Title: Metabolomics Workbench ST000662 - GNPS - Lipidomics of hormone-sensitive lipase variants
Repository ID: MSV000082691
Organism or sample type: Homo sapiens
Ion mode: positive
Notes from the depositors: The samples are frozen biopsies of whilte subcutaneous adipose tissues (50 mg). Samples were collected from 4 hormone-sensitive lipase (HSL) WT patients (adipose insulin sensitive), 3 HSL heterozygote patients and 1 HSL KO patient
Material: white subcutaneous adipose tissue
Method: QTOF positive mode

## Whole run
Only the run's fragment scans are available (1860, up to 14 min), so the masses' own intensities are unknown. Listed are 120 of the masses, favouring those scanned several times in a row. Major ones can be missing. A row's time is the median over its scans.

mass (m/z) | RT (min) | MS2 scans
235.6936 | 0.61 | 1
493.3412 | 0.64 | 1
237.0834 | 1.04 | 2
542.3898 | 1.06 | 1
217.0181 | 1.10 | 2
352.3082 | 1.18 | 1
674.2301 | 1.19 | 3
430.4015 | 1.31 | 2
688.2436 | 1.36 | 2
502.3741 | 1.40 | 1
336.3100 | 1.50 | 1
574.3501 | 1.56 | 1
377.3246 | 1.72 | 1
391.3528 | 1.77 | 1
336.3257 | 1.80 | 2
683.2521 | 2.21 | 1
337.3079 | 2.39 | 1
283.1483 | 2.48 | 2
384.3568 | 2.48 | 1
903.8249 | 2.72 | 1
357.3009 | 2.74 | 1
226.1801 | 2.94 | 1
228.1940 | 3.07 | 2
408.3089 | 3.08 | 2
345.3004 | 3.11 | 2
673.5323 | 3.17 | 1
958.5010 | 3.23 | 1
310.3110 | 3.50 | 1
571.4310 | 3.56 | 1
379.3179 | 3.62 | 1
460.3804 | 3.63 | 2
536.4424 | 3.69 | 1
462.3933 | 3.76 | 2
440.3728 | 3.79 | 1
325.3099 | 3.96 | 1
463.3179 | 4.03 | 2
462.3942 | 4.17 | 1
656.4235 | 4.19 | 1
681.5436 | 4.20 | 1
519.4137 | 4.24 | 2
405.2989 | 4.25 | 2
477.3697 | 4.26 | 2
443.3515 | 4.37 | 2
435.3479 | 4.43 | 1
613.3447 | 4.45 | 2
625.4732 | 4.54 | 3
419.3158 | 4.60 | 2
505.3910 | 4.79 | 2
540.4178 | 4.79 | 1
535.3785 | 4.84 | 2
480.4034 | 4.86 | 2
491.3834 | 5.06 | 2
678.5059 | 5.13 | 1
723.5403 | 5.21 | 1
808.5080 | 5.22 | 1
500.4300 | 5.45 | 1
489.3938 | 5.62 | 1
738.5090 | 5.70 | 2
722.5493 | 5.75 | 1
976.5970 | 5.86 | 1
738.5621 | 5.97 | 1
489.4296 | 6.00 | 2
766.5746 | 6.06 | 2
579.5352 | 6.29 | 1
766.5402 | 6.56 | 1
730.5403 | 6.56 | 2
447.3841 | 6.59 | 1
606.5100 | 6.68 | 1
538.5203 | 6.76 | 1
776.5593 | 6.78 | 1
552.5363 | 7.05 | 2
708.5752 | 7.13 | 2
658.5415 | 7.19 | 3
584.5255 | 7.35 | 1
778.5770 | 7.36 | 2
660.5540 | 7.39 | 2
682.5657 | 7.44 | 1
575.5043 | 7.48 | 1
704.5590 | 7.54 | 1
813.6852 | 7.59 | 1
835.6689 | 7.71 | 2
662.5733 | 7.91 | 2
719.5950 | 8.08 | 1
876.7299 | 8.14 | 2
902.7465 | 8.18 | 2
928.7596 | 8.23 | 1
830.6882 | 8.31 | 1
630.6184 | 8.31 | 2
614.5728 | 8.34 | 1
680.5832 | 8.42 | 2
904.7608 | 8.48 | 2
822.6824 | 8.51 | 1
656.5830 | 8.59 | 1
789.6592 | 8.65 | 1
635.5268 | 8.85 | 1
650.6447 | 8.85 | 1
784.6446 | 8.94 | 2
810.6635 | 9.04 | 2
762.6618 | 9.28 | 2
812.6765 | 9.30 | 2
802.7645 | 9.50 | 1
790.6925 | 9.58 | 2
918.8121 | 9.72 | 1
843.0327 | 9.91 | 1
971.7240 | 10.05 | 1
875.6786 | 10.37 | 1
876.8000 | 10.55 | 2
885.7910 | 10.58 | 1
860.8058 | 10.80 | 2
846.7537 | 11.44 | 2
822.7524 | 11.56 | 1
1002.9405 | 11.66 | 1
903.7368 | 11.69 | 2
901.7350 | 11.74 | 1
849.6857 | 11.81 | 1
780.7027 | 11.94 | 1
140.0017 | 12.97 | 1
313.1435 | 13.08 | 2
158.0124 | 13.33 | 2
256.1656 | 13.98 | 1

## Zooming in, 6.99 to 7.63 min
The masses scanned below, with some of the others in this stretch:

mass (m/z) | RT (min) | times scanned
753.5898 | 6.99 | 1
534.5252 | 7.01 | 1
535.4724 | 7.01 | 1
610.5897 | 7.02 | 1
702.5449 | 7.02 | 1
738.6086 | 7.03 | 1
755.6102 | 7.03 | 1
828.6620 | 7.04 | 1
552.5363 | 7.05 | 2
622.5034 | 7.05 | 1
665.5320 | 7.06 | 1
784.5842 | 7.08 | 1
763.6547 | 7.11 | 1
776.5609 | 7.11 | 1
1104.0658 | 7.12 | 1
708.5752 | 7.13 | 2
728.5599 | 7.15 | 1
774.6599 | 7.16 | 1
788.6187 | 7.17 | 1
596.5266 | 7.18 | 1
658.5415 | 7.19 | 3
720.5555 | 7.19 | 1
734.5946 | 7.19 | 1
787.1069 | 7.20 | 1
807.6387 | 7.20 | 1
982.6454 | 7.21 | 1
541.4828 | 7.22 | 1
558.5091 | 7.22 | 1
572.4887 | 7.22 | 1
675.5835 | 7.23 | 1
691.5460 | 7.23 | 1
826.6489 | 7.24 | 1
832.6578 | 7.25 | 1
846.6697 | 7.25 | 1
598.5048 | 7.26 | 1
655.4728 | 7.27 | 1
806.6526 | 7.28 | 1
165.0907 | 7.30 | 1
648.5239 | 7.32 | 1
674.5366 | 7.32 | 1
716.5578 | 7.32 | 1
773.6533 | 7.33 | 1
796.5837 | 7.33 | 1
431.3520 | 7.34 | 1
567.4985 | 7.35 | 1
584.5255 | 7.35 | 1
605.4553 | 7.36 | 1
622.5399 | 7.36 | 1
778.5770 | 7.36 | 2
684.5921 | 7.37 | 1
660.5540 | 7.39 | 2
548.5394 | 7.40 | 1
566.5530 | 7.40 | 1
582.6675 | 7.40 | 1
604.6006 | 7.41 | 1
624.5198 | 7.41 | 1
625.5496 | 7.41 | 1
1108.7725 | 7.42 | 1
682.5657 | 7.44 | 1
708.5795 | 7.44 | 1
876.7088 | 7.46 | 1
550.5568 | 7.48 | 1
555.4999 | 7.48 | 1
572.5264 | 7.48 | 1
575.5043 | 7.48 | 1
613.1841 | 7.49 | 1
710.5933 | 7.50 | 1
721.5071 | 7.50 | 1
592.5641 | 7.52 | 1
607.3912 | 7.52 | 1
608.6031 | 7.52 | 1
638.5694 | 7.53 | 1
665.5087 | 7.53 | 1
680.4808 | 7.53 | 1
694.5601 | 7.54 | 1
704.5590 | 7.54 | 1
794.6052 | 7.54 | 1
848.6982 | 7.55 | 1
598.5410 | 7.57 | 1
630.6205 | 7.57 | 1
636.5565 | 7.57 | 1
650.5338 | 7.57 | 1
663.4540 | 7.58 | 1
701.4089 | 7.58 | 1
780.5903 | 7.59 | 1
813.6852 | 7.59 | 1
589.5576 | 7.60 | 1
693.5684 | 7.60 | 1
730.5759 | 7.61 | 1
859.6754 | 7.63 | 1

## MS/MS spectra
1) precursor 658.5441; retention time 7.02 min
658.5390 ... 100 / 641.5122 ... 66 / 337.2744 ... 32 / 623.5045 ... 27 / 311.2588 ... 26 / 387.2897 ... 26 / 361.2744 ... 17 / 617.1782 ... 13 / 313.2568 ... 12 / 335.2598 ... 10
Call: diacylglycerol; DG 38:6; C41H68O5; [M+NH4]+. Only the total of carbons and double bonds is known.
Peak assignments: 311.2588 C19H35O3+ | 335.2598 C21H35O3+ | 337.2744 C21H37O3+ | 361.2744 C23H37O3+ | 387.2897 C25H39O3+ | 623.5045 C41H67O4+ loss of H2O + NH3 | 641.5122 C41H69O5+ loss of NH3 | 658.5390 precursor

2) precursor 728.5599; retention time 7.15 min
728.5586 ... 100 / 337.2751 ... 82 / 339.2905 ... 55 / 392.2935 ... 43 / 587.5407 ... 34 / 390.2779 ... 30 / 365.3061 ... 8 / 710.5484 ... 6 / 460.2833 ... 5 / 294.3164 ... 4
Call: Likely formula C41H78NO7P ([M+H]+, ion C41H79NO7P+). Likely class: Glycerophospholipids.
Peak assignments: 294.3164 C20H40N+ | 337.2751 C21H37O3+ | 339.2905 C21H39O3+ | 365.3061 C23H41O3+ | 392.2935 C20H43NO4P+ | 460.2833 C23H43NO6P+ | 587.5407 C39H71O3+ loss of C2H8NO4P | 710.5484 C41H77NO6P+ loss of H2O | 728.5586 precursor

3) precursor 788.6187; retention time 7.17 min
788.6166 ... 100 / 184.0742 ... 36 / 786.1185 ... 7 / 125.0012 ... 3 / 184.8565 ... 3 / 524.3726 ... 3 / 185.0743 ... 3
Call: [M+H]+ of PC 36:1, C44H86NO8P (rule-based lipid annotation).
Peak assignments: 184.0742 C5H15NO4P+ | 524.3726 C26H55NO7P+ | 788.6166 precursor

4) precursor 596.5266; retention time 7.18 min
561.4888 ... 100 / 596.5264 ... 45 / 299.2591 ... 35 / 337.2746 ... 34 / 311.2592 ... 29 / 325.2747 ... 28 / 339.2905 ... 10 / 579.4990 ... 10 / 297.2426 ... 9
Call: diacylglycerol; DG 33:2; C36H66O5; [M+NH4]+. Sum composition; the individual chains are not resolved.
Peak assignments: 297.2426 C18H33O3+ | 299.2591 C18H35O3+ | 311.2592 C19H35O3+ | 325.2747 C20H37O3+ | 337.2746 C21H37O3+ | 339.2905 C21H39O3+ | 561.4888 C36H65O4+ loss of H2O + NH3 | 579.4990 C36H67O5+ loss of NH3 | 596.5264 precursor

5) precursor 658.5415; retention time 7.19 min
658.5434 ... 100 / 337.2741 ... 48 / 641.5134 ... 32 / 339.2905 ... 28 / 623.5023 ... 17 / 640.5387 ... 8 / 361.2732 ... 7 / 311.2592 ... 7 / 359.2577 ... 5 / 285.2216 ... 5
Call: [M+NH4]+ of DG 38:6, C41H68O5 (rule-based lipid annotation).
Peak assignments: 285.2216 C20H29O+ | 311.2592 C19H35O3+ | 337.2741 C21H37O3+ | 339.2905 C21H39O3+ | 359.2577 C23H35O3+ | 361.2732 C23H37O3+ | 623.5023 C41H67O4+ loss of H2O + NH3 | 641.5134 C41H69O5+ loss of NH3 | 658.5434 precursor

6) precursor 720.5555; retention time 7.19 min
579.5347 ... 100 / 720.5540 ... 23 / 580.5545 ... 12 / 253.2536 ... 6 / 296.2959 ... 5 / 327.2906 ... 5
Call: phosphatidylethanolamine; PE 34:0; C39H78NO8P; [M+H]+. Only the total of carbons and double bonds is known.
Peak assignments: 253.2536 C17H33O+ | 296.2959 C19H38NO+ | 327.2906 C20H39O3+ | 579.5347 C37H71O4+ loss of C2H8NO4P | 720.5540 precursor

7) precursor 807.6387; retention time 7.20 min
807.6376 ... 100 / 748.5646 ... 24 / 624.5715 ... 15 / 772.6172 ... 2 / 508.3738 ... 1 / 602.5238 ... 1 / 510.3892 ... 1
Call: [M+Na]+ of SM 40:2;O2, C45H89N2O6P.
Peak assignments: 748.5646 C42H80NNaO6P+ loss of C3H9N | 807.6376 precursor

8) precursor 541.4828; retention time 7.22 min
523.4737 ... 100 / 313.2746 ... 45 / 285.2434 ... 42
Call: Likely formula C33H64O5 ([M+H]+, ion C33H65O5+). Likely class: Glycerolipids.
Peak assignments: 285.2434 C17H33O3+ | 313.2746 C19H37O3+ | 523.4737 C33H63O4+ loss of H2O

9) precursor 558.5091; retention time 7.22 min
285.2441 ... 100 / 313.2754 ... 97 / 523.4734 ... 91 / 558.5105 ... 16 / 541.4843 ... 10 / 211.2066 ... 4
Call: Elutes with scan 8, and together they fit one molecule, C33H64O5, as [M+H]+ there and [M+NH4]+ here. Level 3: DG 14:0_16:0 | C33H64O5 | [M+NH4]+.
Peak assignments: 211.2066 C14H27O+ | 285.2441 C17H33O3+ | 313.2754 C19H37O3+ | 523.4734 C33H63O4+ loss of H2O + NH3 | 541.4843 C33H65O5+ loss of NH3 | 558.5105 precursor

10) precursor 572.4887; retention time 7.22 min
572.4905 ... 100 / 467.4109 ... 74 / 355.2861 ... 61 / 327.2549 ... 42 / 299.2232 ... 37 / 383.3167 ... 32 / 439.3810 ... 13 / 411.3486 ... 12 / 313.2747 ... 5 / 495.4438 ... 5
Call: [M+NH4]+ of TG 30:0, C33H62O6 (rule-based lipid annotation).
Peak assignments: 299.2232 C17H31O4+ | 313.2747 C19H37O3+ | 327.2549 C19H35O4+ | 355.2861 C21H39O4+ | 383.3167 C23H43O4+ loss of C10H23NO2 | 411.3486 C25H47O4+ loss of C8H19NO2 | 439.3810 C27H51O4+ loss of C6H15NO2 | 467.4109 C29H55O4+ loss of C4H11NO2 | 495.4438 C31H59O4+ loss of C2H7NO2 | 572.4905 precursor

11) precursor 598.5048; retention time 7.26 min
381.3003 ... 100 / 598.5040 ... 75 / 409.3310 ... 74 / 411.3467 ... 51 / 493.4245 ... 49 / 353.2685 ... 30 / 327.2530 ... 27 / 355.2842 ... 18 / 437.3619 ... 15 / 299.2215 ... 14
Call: Level 3: TG 32:1 | C35H64O6 | [M+NH4]+.
Peak assignments: 299.2215 C17H31O4+ | 327.2530 C19H35O4+ | 353.2685 C21H37O4+ | 355.2842 C21H39O4+ | 381.3003 C23H41O4+ | 409.3310 C25H45O4+ loss of C10H23NO2 | 411.3467 C25H47O4+ loss of C10H21NO2 | 437.3619 C27H49O4+ loss of C8H19NO2 | 493.4245 C31H57O4+ loss of C4H11NO2 | 598.5040 precursor

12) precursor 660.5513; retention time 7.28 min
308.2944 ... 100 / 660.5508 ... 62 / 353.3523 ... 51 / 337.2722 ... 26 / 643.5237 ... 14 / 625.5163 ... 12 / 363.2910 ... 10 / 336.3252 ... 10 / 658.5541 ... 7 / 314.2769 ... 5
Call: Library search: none. Formula candidates: C36H74N3O7+, score 0.46. Precursor loses H2O + NH3 to 625.5163.

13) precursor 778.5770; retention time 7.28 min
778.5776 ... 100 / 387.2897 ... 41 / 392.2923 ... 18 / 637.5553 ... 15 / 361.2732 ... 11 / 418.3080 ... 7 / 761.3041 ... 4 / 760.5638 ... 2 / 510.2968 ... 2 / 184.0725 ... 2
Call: The ion is C45H81NO7P+. Likely class: Glycerophospholipids.
Peak assignments: 361.2732 C23H37O3+ | 387.2897 C25H39O3+ | 392.2923 C20H43NO4P+ | 418.3080 C22H45NO4P+ | 510.2968 C27H45NO6P+ | 760.5638 C45H79NO6P+ loss of H2O | 778.5776 precursor

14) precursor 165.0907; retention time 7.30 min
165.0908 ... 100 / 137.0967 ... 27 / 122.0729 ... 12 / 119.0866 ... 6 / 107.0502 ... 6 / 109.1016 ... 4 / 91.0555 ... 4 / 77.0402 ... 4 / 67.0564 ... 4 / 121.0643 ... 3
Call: Likely formula C10H12O2 ([M+H]+, ion C10H13O2+).
Peak assignments: 107.0502 C7H7O+ loss of C3H6O | 109.1016 C8H13+ loss of C2O2 | 119.0866 C9H11+ loss of CH2O2 | 121.0643 C8H9O+ loss of C2H4O | 122.0729 C8H10O+• | 137.0967 C9H13O+ loss of CO | 165.0908 precursor

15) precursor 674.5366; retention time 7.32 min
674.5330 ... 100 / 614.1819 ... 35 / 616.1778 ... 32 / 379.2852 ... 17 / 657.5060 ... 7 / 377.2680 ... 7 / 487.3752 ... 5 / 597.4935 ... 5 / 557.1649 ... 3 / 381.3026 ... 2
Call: triacylglycerol; TG 38:5; C41H68O6; [M+NH4]+.
Peak assignments: 377.2680 C23H37O4+ | 379.2852 C23H39O4+ | 381.3026 C23H41O4+ | 674.5330 precursor

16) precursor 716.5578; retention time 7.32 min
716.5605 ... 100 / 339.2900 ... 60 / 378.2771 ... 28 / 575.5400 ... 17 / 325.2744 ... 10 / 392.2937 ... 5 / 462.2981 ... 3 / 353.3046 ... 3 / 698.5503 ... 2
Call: Likely formula C40H78NO7P ([M+H]+, ion C40H79NO7P+). Likely class: Glycerophospholipids.
Peak assignments: 325.2744 C20H37O3+ | 339.2900 C21H39O3+ | 353.3046 C22H41O3+ | 378.2771 C19H41NO4P+ | 462.2981 C23H45NO6P+ | 575.5400 C38H71O3+ loss of C2H8NO4P | 698.5503 C40H77NO6P+ loss of H2O | 716.5605 precursor

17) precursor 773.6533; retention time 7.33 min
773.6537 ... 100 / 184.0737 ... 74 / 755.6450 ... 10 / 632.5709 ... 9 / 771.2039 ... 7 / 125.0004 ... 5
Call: sphingomyelin; SM 39:1;O2; C44H89N2O6P; [M+H]+. Only the total of carbons and double bonds is known.
Peak assignments: 125.0004 C2H6O4P+ | 184.0737 C5H15NO4P+ | 755.6450 C44H88N2O5P+ loss of H2O | 773.6537 precursor

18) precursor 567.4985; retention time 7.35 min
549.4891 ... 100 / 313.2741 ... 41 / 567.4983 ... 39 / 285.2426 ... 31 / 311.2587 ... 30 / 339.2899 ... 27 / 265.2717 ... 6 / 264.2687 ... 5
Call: Likely formula C35H66O5 ([M+H]+, ion C35H67O5+). Likely class: Glycerolipids.
Peak assignments: 285.2426 C17H33O3+ | 311.2587 C19H35O3+ | 313.2741 C19H37O3+ | 339.2899 C21H39O3+ | 549.4891 C35H65O4+ loss of H2O | 567.4983 precursor

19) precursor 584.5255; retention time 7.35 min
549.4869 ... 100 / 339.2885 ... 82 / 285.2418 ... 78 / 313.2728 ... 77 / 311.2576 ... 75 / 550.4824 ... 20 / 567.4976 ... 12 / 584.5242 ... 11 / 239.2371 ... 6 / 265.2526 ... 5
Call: Appears at about the same time as scan 18, and together they fit one molecule, C35H66O5, as [M+H]+ there and [M+NH4]+ here. diacylglycerol; DG 32:1; C35H66O5; [M+NH4]+.
Peak assignments: 239.2371 C16H31O+ | 265.2526 C18H33O+ | 285.2418 C17H33O3+ | 311.2576 C19H35O3+ | 313.2728 C19H37O3+ | 339.2885 C21H39O3+ | 549.4869 C35H65O4+ loss of H2O + NH3 | 550.4824 C34H64NO4+ | 567.4976 C35H67O5+ loss of NH3 | 584.5242 precursor

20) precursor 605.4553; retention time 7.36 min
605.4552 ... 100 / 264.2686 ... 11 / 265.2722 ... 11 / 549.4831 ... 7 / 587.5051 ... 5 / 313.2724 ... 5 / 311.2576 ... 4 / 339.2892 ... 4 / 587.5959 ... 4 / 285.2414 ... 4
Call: Appears at about the same time as scan 19, and the two masses fit one molecule, C35H66O5, as [M+NH4]+ there and [M+K]+ here. That would make the ion C35H66KO5+.

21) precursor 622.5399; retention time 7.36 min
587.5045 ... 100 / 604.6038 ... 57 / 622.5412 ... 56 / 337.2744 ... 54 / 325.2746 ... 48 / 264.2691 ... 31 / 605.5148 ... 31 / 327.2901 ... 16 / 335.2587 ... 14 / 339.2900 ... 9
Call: The ion is C38H72NO5+. Likely class: Glycerolipids.
Peak assignments: 264.2691 C18H34N+ | 325.2746 C20H37O3+ | 327.2901 C20H39O3+ | 335.2587 C21H35O3+ | 337.2744 C21H37O3+ | 339.2900 C21H39O3+ | 587.5045 C38H67O4+ loss of H2O + NH3 | 605.5148 C38H69O5+ loss of NH3 | 622.5412 precursor

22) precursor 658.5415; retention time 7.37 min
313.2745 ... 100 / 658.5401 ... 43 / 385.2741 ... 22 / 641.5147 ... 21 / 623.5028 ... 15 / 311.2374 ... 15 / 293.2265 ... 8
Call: DG 16:0_22:6, C41H68O5, [M+NH4]+; diacylglycerol by its class-specific fragments.
Peak assignments: 293.2265 C22H29+ | 311.2374 C22H31O+ | 313.2745 C19H37O3+ | 385.2741 C25H37O3+ | 623.5028 C41H67O4+ loss of H2O + NH3 | 641.5147 C41H69O5+ loss of NH3 | 658.5401 precursor

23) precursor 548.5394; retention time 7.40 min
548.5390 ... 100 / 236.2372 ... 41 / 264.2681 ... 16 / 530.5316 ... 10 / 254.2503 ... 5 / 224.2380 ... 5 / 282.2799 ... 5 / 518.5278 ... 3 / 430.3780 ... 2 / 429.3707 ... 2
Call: The ion is C36H70NO2+. Another ion of the same compound would help confirm this.
Peak assignments: 224.2380 C15H30N+ | 236.2372 C16H30N+ | 264.2681 C18H34N+ | 282.2799 C18H36NO+ | 530.5316 C36H68NO+ loss of H2O | 548.5390 precursor

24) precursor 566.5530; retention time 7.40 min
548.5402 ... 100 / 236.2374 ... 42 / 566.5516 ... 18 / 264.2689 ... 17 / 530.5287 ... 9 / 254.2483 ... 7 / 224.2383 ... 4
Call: Likely formula C36H71NO3 ([M+H]+, ion C36H72NO3+). Likely class: Sphingolipids.
Peak assignments: 224.2383 C15H30N+ | 236.2374 C16H30N+ | 254.2483 C16H32NO+ | 264.2689 C18H34N+ | 530.5287 C36H68NO+ loss of 2 H2O | 548.5402 C36H70NO2+ loss of H2O | 566.5516 precursor

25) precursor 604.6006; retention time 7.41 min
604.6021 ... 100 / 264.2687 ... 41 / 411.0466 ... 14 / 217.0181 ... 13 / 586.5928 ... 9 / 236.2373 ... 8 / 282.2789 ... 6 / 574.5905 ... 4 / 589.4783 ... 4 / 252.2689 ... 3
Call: Ion formula probably C40H78NO2+. Likely class: Sphingolipids.
Peak assignments: 236.2373 C16H30N+ | 252.2689 C17H34N+ | 264.2687 C18H34N+ | 282.2789 C18H36NO+ | 574.5905 C39H76NO+ loss of CH2O | 586.5928 C40H76NO+ loss of H2O | 604.6021 precursor

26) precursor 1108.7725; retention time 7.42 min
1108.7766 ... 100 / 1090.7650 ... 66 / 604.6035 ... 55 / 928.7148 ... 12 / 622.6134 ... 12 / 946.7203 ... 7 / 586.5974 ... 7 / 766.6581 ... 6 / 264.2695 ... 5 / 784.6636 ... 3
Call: Likely formula C58H109NO18 ([M+H]+, ion C58H110NO18+). Likely class: Sphingolipids.
Peak assignments: 264.2695 C18H34N+ | 622.6134 C40H80NO3+ | 766.6581 C46H88NO7+ | 784.6636 C46H90NO8+ | 928.7148 C52H98NO12+ loss of C6H12O6 | 946.7203 C52H100NO13+ loss of C6H10O5 | 1090.7650 C58H108NO17+ loss of H2O | 1108.7766 precursor
Possible structures for C58H109NO18 [M+H]+ (probability): CCCCCCCCCCCCCC=CC(O)C(COC1OC(CO)C(OC2OC(CO)C(OC3OC(CO)C(O)C(O)C3O)C(O)C2O)C(O)C1O)NC(=O)CCCCCCCCCCCCCCCCCCCCC 29% | CCCCCCCCCCCCCC=CC(O)C(COC1OC(COC2OC(CO)C(OC3OC(CO)C(O)C(O)C3O)C(O)C2O)C(O)C(O)C1O)NC(=O)CCCCCCCCCCCCCCCCCCCCC 10% | iGb3Cer d18:1/22:0, CCCCCCCCCCCCCC=CC(O)C(COC1OC(CO)C(OC2OC(CO)C(O)C(OC3OC(CO)C(O)C(O)C3O)C2O)C(O)C1O)NC(=O)CCCCCCCCCCCCCCCCCCCCC 6% | not listed 55%

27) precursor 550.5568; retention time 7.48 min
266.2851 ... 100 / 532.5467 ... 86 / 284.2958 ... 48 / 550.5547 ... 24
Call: The ion is C36H72NO2+.
Peak assignments: 266.2851 C18H36N+ | 284.2958 C18H38NO+ | 532.5467 C36H70NO+ loss of H2O | 550.5547 precursor

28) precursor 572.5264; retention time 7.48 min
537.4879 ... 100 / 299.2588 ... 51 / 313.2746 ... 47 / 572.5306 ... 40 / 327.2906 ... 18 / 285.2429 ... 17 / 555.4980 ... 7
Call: Lipid: DG 31:0 (C34H66O5, [M+NH4]+). Only the total of carbons and double bonds is known.
Peak assignments: 285.2429 C17H33O3+ | 299.2588 C18H35O3+ | 313.2746 C19H37O3+ | 327.2906 C20H39O3+ | 537.4879 C34H65O4+ loss of H2O + NH3 | 555.4980 C34H67O5+ loss of NH3 | 572.5306 precursor

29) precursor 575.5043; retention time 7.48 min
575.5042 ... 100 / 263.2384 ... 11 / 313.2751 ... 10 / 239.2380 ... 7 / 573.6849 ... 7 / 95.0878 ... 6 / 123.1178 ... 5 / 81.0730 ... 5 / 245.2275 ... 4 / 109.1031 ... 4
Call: Likely formula C37H68O5 ([M+H-H2O]+, ion C37H67O4+). Likely class: Glycerolipids.
Peak assignments: 123.1178 C9H15+ | 239.2380 C16H31O+ | 245.2275 C18H29+ | 263.2384 C18H31O+ | 313.2751 C19H37O3+ | 575.5042 precursor

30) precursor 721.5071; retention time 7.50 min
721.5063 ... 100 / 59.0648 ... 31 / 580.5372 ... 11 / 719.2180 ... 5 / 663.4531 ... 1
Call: Ion formula probably C44H70N2O4P+. Another ion of the same compound would help confirm this.

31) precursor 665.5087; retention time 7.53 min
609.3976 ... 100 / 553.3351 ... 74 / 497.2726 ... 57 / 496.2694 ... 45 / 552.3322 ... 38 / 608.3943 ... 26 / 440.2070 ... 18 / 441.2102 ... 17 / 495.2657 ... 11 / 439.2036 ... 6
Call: Ion formula probably C41H70NaO5+. Another ion of the same compound would help confirm this. Some main peaks are unassigned, so the spectrum may be mixed.

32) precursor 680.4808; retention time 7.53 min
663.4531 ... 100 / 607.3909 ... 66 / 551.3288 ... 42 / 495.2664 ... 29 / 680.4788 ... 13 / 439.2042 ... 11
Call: Likely Tris(2,4-di-tert-butylphenyl)phosphate, CC(C)(C)c1ccc(OP(=O)(Oc2ccc(C(C)(C)C)cc2C(C)(C)C)Oc2ccc(C(C)(C)C)cc2C(C)(C)C)c(C(C)(C)C)c1 (C42H63O4P, [M+NH4]+). Likely class: Organic phosphoric acids and derivatives.
Peak assignments: 439.2042 C26H32O4P+ | 495.2664 C30H40O4P+ loss of C12H27N | 551.3288 C34H48O4P+ loss of C8H19N | 607.3909 C38H56O4P+ loss of C4H11N | 663.4531 C42H64O4P+ loss of NH3 | 680.4788 precursor
Possible structures for C42H63O4P [M+NH4]+ (probability): Tris(2,4-di-tert-butylphenyl)phosphate, CC(C)(C)c1ccc(OP(=O)(Oc2ccc(C(C)(C)C)cc2C(C)(C)C)Oc2ccc(C(C)(C)C)cc2C(C)(C)C)c(C(C)(C)C)c1 73% | tris(3,5-ditert-butylphenyl) phosphate, CC(C)(C)c1cc(OP(=O)(Oc2cc(C(C)(C)C)cc(C(C)(C)C)c2)Oc2cc(C(C)(C)C)cc(C(C)(C)C)c2)cc(C(C)(C)C)c1 4% | not listed 23%

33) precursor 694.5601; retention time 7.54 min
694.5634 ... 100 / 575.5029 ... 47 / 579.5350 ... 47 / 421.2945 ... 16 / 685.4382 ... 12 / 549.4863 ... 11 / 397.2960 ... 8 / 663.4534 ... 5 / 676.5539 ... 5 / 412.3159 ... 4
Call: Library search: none. Formula candidates: C41H76NO7+, score 0.88. Under C41H76NO7+: peaks explained: 676.5539 C41H74NO6+, 579.5350 C37H71O4+, 575.5029 C37H67O4+, 549.4863 C35H65O4+, 421.2945 C25H41O5+, 397.2960 C23H41O5+. Precursor loses H2O to 676.5539.

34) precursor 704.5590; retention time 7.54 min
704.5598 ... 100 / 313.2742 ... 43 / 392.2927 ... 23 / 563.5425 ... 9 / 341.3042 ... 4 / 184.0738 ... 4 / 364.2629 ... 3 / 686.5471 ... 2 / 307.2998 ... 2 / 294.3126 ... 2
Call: The ion is C39H79NO7P+. Likely class: Glycerophospholipids.
Peak assignments: 184.0738 C5H15NO4P+ | 307.2998 C21H39O+ | 313.2742 C19H37O3+ | 341.3042 C21H41O3+ | 392.2927 C20H43NO4P+ | 563.5425 C37H71O3+ loss of C2H8NO4P | 686.5471 C39H77NO6P+ loss of H2O | 704.5598 precursor

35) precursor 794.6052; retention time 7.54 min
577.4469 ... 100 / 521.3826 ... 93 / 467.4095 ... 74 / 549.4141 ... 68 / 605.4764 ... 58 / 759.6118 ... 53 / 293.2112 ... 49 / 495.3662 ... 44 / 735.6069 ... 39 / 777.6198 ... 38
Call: Ion formula probably C46H85NO7P+.

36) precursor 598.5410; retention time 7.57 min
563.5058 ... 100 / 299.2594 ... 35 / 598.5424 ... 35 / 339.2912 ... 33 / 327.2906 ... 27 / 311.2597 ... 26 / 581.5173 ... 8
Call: diacylglycerol; DG 33:1; C36H68O5; [M+NH4]+.
Peak assignments: 299.2594 C18H35O3+ | 311.2597 C19H35O3+ | 327.2906 C20H39O3+ | 339.2912 C21H39O3+ | 563.5058 C36H67O4+ loss of H2O + NH3 | 581.5173 C36H69O5+ loss of NH3 | 598.5424 precursor

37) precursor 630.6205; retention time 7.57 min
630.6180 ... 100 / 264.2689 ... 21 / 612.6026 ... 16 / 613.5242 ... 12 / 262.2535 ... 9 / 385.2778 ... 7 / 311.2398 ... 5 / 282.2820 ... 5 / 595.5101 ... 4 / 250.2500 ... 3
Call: ceramide; Cer 42:2;O2; C42H81NO3; [M+H-H2O]+.
Peak assignments: 262.2535 C18H32N+ | 264.2689 C18H34N+ | 630.6180 precursor

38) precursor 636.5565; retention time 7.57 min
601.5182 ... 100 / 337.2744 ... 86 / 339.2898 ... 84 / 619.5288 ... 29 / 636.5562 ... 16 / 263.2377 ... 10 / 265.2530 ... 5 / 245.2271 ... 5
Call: Fragments are those of a diacylglycerol. Mass fits DG 18:1_18:2, C39H70O5, as [M+NH4]+.
Peak assignments: 245.2271 C18H29+ | 263.2377 C18H31O+ | 265.2530 C18H33O+ | 337.2744 C21H37O3+ | 339.2898 C21H39O3+ | 601.5182 C39H69O4+ loss of H2O + NH3 | 619.5288 C39H71O5+ loss of NH3 | 636.5562 precursor

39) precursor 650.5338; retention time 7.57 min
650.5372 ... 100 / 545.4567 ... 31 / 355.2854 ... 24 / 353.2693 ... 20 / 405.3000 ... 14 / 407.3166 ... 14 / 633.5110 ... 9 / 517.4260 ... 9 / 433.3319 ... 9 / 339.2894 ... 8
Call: triacylglycerol; TG 36:3; C39H68O6; [M+NH4]+.
Peak assignments: 339.2894 C21H39O3+ | 353.2693 C21H37O4+ | 355.2854 C21H39O4+ | 405.3000 C25H41O4+ | 407.3166 C25H43O4+ | 433.3319 C27H45O4+ | 517.4260 C33H57O4+ loss of C6H15NO2 | 545.4567 C35H61O4+ loss of C4H11NO2 | 633.5110 C39H69O6+ loss of NH3 | 650.5372 precursor

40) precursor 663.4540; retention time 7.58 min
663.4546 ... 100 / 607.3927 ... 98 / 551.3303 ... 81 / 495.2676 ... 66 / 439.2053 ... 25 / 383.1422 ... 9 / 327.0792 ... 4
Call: Comes out with scan 32, and the two masses fit one molecule, C42H63O4P, as [M+NH4]+ there and [M+H]+ here. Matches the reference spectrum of Tris(2,4-di-tert-butylphenyl)phosphate. Formula C42H63O4P, ion [M+H]+, structure CC(C)(C)c1ccc(OP(=O)(Oc2ccc(C(C)(C)C)cc2C(C)(C)C)Oc2ccc(C(C)(C)C)cc2C(C)(C)C)c(C(C)(C)C)c1. Belongs to Organic acids and derivatives / Organic phosphoric acids and derivatives.
Peak assignments: 383.1422 C22H24O4P+ | 439.2053 C26H32O4P+ | 495.2676 C30H40O4P+ loss of C12H24 | 551.3303 C34H48O4P+ loss of C8H16 | 607.3927 C38H56O4P+ loss of C4H8 | 663.4546 precursor

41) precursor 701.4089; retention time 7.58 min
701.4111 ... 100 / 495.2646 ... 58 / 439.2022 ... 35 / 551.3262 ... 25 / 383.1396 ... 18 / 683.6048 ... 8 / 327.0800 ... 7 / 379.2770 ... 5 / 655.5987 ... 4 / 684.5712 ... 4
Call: Comes out with scan 32, and together they fit one molecule, C42H63O4P, as [M+NH4]+ there and [M+K]+ here. [M+K]+ of C42H63O4P; best candidate, uncertain: Tris(2,4-di-tert-butylphenyl)phosphate, CC(C)(C)c1ccc(OP(=O)(Oc2ccc(C(C)(C)C)cc2C(C)(C)C)Oc2ccc(C(C)(C)C)cc2C(C)(C)C)c(C(C)(C)C)c1. Another ion of the same compound would help confirm this.

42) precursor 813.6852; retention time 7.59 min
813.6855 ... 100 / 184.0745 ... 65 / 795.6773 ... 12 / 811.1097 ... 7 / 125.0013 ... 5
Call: Fragments are those of a sphingomyelin. Mass fits SM 42:2;O2, C47H93N2O6P, as [M+H]+.
Peak assignments: 184.0745 C5H15NO4P+ | 795.6773 C47H92N2O5P+ loss of H2O | 813.6855 precursor

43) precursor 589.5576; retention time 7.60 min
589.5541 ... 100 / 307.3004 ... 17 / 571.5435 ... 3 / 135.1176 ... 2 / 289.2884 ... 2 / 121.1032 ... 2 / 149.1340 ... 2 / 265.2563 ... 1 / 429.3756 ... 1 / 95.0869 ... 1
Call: Ion formula probably C39H73O3+.
Peak assignments: 135.1176 C10H15+ | 289.2884 C21H37+ | 307.3004 C21H39O+ | 571.5435 C39H71O2+ loss of H2O | 589.5541 precursor

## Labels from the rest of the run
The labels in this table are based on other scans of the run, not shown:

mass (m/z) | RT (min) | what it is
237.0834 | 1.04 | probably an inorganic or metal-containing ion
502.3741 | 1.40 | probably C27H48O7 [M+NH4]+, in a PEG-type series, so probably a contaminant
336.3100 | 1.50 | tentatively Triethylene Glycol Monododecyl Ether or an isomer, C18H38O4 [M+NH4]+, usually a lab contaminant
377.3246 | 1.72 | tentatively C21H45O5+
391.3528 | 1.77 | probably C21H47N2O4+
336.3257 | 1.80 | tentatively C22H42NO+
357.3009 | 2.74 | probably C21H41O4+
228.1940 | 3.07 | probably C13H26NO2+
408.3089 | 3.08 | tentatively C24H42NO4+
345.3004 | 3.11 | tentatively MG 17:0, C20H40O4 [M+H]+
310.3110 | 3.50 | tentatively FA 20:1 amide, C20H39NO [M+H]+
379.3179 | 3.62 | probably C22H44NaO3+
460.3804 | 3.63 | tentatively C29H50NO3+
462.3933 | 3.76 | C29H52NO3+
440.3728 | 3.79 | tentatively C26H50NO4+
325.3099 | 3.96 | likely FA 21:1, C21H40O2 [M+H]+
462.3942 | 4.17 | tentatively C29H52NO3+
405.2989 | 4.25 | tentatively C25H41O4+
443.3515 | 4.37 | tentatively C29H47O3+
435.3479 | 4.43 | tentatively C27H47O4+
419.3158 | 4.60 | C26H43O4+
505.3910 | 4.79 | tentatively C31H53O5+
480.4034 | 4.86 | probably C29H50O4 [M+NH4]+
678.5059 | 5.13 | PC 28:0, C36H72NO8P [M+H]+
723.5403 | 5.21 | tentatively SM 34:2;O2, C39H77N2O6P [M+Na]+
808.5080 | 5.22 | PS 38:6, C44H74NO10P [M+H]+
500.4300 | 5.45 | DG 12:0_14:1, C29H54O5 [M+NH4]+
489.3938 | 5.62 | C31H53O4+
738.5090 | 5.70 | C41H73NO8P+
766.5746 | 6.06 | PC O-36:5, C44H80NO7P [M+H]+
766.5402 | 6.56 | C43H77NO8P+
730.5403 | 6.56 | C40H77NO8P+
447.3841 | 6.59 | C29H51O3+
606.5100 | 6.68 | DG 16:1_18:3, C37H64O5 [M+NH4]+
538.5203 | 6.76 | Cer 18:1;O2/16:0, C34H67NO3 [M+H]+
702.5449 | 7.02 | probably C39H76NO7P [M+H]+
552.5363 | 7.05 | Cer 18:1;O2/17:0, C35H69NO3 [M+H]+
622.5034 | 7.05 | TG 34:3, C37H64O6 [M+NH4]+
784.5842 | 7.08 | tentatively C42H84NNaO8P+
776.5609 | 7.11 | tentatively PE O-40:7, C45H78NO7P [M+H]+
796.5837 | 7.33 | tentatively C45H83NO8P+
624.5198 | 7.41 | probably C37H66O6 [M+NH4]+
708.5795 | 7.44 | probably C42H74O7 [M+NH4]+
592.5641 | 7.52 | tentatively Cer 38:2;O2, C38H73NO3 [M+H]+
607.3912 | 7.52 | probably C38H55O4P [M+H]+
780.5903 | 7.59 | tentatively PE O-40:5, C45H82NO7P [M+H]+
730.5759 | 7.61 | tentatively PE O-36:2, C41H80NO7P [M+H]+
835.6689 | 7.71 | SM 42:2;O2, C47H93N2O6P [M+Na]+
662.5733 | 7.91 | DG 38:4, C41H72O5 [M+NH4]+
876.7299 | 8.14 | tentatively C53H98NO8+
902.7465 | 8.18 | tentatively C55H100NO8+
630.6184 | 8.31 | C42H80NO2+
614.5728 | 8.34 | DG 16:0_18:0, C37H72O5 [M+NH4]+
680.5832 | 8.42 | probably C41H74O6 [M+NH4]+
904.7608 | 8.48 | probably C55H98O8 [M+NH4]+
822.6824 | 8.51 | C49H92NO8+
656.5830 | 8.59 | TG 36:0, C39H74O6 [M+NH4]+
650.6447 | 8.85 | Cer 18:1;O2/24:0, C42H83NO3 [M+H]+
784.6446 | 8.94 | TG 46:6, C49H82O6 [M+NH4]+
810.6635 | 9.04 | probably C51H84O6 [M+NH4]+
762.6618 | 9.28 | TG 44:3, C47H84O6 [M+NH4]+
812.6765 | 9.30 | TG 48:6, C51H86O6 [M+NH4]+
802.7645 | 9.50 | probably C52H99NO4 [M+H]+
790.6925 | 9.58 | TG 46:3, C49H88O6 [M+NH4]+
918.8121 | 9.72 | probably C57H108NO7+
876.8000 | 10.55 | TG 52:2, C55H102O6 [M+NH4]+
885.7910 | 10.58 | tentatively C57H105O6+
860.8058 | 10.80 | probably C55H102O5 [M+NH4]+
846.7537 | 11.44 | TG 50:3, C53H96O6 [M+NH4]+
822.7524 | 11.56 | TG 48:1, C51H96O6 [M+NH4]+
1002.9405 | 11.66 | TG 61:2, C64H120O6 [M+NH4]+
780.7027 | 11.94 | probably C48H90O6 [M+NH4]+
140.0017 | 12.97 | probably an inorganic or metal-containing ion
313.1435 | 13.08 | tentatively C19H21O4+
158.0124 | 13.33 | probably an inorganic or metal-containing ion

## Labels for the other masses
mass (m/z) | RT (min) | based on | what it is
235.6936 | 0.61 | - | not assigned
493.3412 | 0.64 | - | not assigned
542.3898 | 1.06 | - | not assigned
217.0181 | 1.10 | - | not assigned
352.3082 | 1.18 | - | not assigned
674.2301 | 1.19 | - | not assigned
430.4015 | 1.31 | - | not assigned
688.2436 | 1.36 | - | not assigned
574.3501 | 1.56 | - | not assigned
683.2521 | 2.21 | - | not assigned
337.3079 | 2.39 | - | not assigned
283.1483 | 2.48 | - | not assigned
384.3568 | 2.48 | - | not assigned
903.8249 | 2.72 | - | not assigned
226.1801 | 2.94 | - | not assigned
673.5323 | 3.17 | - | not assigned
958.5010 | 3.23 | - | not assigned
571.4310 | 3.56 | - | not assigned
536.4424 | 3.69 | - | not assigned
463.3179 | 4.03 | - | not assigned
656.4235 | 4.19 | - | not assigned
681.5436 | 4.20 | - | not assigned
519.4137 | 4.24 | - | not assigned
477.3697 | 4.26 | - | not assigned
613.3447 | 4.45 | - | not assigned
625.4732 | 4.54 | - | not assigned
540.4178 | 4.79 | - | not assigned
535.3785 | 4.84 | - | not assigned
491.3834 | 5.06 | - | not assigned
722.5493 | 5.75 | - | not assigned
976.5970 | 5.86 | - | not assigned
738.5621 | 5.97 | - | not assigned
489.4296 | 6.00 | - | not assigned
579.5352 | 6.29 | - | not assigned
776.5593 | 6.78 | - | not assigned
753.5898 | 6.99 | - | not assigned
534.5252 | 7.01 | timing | probably [M+H-H2O]+ of the molecule that gives 552.5363 (Cer 18:1;O2/17:0)
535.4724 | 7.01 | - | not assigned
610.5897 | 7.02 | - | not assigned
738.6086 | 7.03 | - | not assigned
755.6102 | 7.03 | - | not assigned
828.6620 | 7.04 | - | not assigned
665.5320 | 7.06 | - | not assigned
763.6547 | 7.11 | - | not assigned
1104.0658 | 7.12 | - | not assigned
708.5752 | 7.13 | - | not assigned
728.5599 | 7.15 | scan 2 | probably C41H78NO7P [M+H]+
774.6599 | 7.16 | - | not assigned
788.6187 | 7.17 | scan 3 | PC 36:1, C44H86NO8P [M+H]+
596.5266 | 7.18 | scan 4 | DG 33:2, C36H66O5 [M+NH4]+
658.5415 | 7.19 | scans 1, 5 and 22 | DG 38:6, C41H68O5 [M+NH4]+
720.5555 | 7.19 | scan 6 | PE 34:0, C39H78NO8P [M+H]+
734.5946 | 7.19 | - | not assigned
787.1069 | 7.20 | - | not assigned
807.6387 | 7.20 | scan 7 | SM 40:2;O2, C45H89N2O6P [M+Na]+
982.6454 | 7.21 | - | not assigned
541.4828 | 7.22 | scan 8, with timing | probably [M+H]+ of the molecule that gives 558.5091 (DG 14:0_16:0)
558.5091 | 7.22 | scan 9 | DG 14:0_16:0, C33H64O5 [M+NH4]+
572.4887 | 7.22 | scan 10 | TG 30:0, C33H62O6 [M+NH4]+
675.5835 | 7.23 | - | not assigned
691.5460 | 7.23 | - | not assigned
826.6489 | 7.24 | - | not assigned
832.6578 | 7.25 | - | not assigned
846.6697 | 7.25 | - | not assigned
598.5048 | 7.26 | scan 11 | TG 32:1, C35H64O6 [M+NH4]+
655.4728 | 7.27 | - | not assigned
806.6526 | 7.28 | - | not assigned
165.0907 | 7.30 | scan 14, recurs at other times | probably C10H12O2 [M+H]+ (perhaps background, or a peak's tail)
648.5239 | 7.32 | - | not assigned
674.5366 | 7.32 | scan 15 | TG 38:5, C41H68O6 [M+NH4]+
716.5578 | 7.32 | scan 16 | probably C40H78NO7P [M+H]+
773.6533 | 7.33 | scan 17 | SM 39:1;O2, C44H89N2O6P [M+H]+
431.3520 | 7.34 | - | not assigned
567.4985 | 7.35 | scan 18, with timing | probably [M+H]+ of the molecule that gives 584.5255 (DG 32:1)
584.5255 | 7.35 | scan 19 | DG 32:1, C35H66O5 [M+NH4]+
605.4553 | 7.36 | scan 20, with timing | probably [M+K]+ of the molecule that gives 584.5255 (DG 32:1)
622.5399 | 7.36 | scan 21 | C38H72NO5+
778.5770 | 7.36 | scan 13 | C45H81NO7P+
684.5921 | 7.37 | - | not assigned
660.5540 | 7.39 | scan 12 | not assigned
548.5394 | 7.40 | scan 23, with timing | probably [M+H-H2O]+ of the molecule that gives 566.5530 (C36H71NO3)
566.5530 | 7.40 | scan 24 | probably C36H71NO3 [M+H]+
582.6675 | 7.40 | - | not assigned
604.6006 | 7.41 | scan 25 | tentatively C40H78NO2+
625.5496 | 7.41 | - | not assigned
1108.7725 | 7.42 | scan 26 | probably C58H109NO18 [M+H]+
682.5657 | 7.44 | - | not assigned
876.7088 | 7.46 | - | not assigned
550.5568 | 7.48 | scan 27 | C36H72NO2+
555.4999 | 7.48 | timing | probably [M+H]+ of the molecule that gives 572.5264 (DG 31:0)
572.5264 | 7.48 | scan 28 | DG 31:0, C34H66O5 [M+NH4]+
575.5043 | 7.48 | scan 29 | probably C37H68O5 [M+H-H2O]+
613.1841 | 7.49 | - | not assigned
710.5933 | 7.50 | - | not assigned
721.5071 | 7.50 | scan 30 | tentatively C44H70N2O4P+
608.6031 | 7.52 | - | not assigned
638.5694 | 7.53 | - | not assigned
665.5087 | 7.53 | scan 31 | tentatively C41H70NaO5+ (the spectrum may be mixed)
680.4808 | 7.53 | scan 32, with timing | probably [M+NH4]+ of the molecule that gives 663.4540 (putatively Tris(2,4-di-tert-butylphenyl)phosphate), usually a lab contaminant
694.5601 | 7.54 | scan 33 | not assigned
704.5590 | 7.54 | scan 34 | C39H79NO7P+
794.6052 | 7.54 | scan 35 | tentatively C46H85NO7P+
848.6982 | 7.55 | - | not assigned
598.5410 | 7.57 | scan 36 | DG 33:1, C36H68O5 [M+NH4]+
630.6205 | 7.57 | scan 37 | Cer 42:2;O2, C42H81NO3 [M+H-H2O]+
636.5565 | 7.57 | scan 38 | DG 18:1_18:2, C39H70O5 [M+NH4]+
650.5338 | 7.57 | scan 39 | TG 36:3, C39H68O6 [M+NH4]+
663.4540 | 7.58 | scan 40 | putatively Tris(2,4-di-tert-butylphenyl)phosphate, C42H63O4P [M+H]+, usually a lab contaminant
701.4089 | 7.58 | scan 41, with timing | probably [M+K]+ of the molecule that gives 663.4540 (putatively Tris(2,4-di-tert-butylphenyl)phosphate), usually a lab contaminant
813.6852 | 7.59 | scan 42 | SM 42:2;O2, C47H93N2O6P [M+H]+
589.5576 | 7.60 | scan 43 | tentatively C39H73O3+
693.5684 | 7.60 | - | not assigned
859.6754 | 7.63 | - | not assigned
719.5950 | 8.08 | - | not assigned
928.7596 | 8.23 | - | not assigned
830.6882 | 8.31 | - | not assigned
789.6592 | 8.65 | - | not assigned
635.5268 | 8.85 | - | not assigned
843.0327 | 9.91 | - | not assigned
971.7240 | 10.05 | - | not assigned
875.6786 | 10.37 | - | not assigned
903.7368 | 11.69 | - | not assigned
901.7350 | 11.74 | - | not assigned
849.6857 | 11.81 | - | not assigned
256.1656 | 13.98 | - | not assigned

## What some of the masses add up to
- At 7.05 min, 2 masses probably come from one molecule, Cer 18:1;O2/17:0 (C35H69NO3): 552.5363 [M+H]+ and 534.5252 [M+H-H2O]+.
- At 7.22 min, 2 masses probably come from one molecule, DG 14:0_16:0 (C33H64O5): 558.5091 [M+NH4]+ and 541.4828 [M+H]+.
- At 7.35 min, 3 masses probably come from one molecule, DG 32:1 (C35H66O5): 584.5255 [M+NH4]+, 567.4985 [M+H]+ and 605.4553 [M+K]+.
- At 7.40 min, 2 masses probably come from one molecule, C36H71NO3: 566.5530 [M+H]+ and 548.5394 [M+H-H2O]+.
- At 7.48 min, 2 masses probably come from one molecule, DG 31:0 (C34H66O5): 572.5264 [M+NH4]+ and 555.4999 [M+H]+.
- At 7.58 min, 3 masses probably come from one molecule, putatively Tris(2,4-di-tert-butylphenyl)phosphate (C42H63O4P), usually a lab contaminant: 663.4540 [M+H]+, 680.4808 [M+NH4]+ and 701.4089 [M+K]+.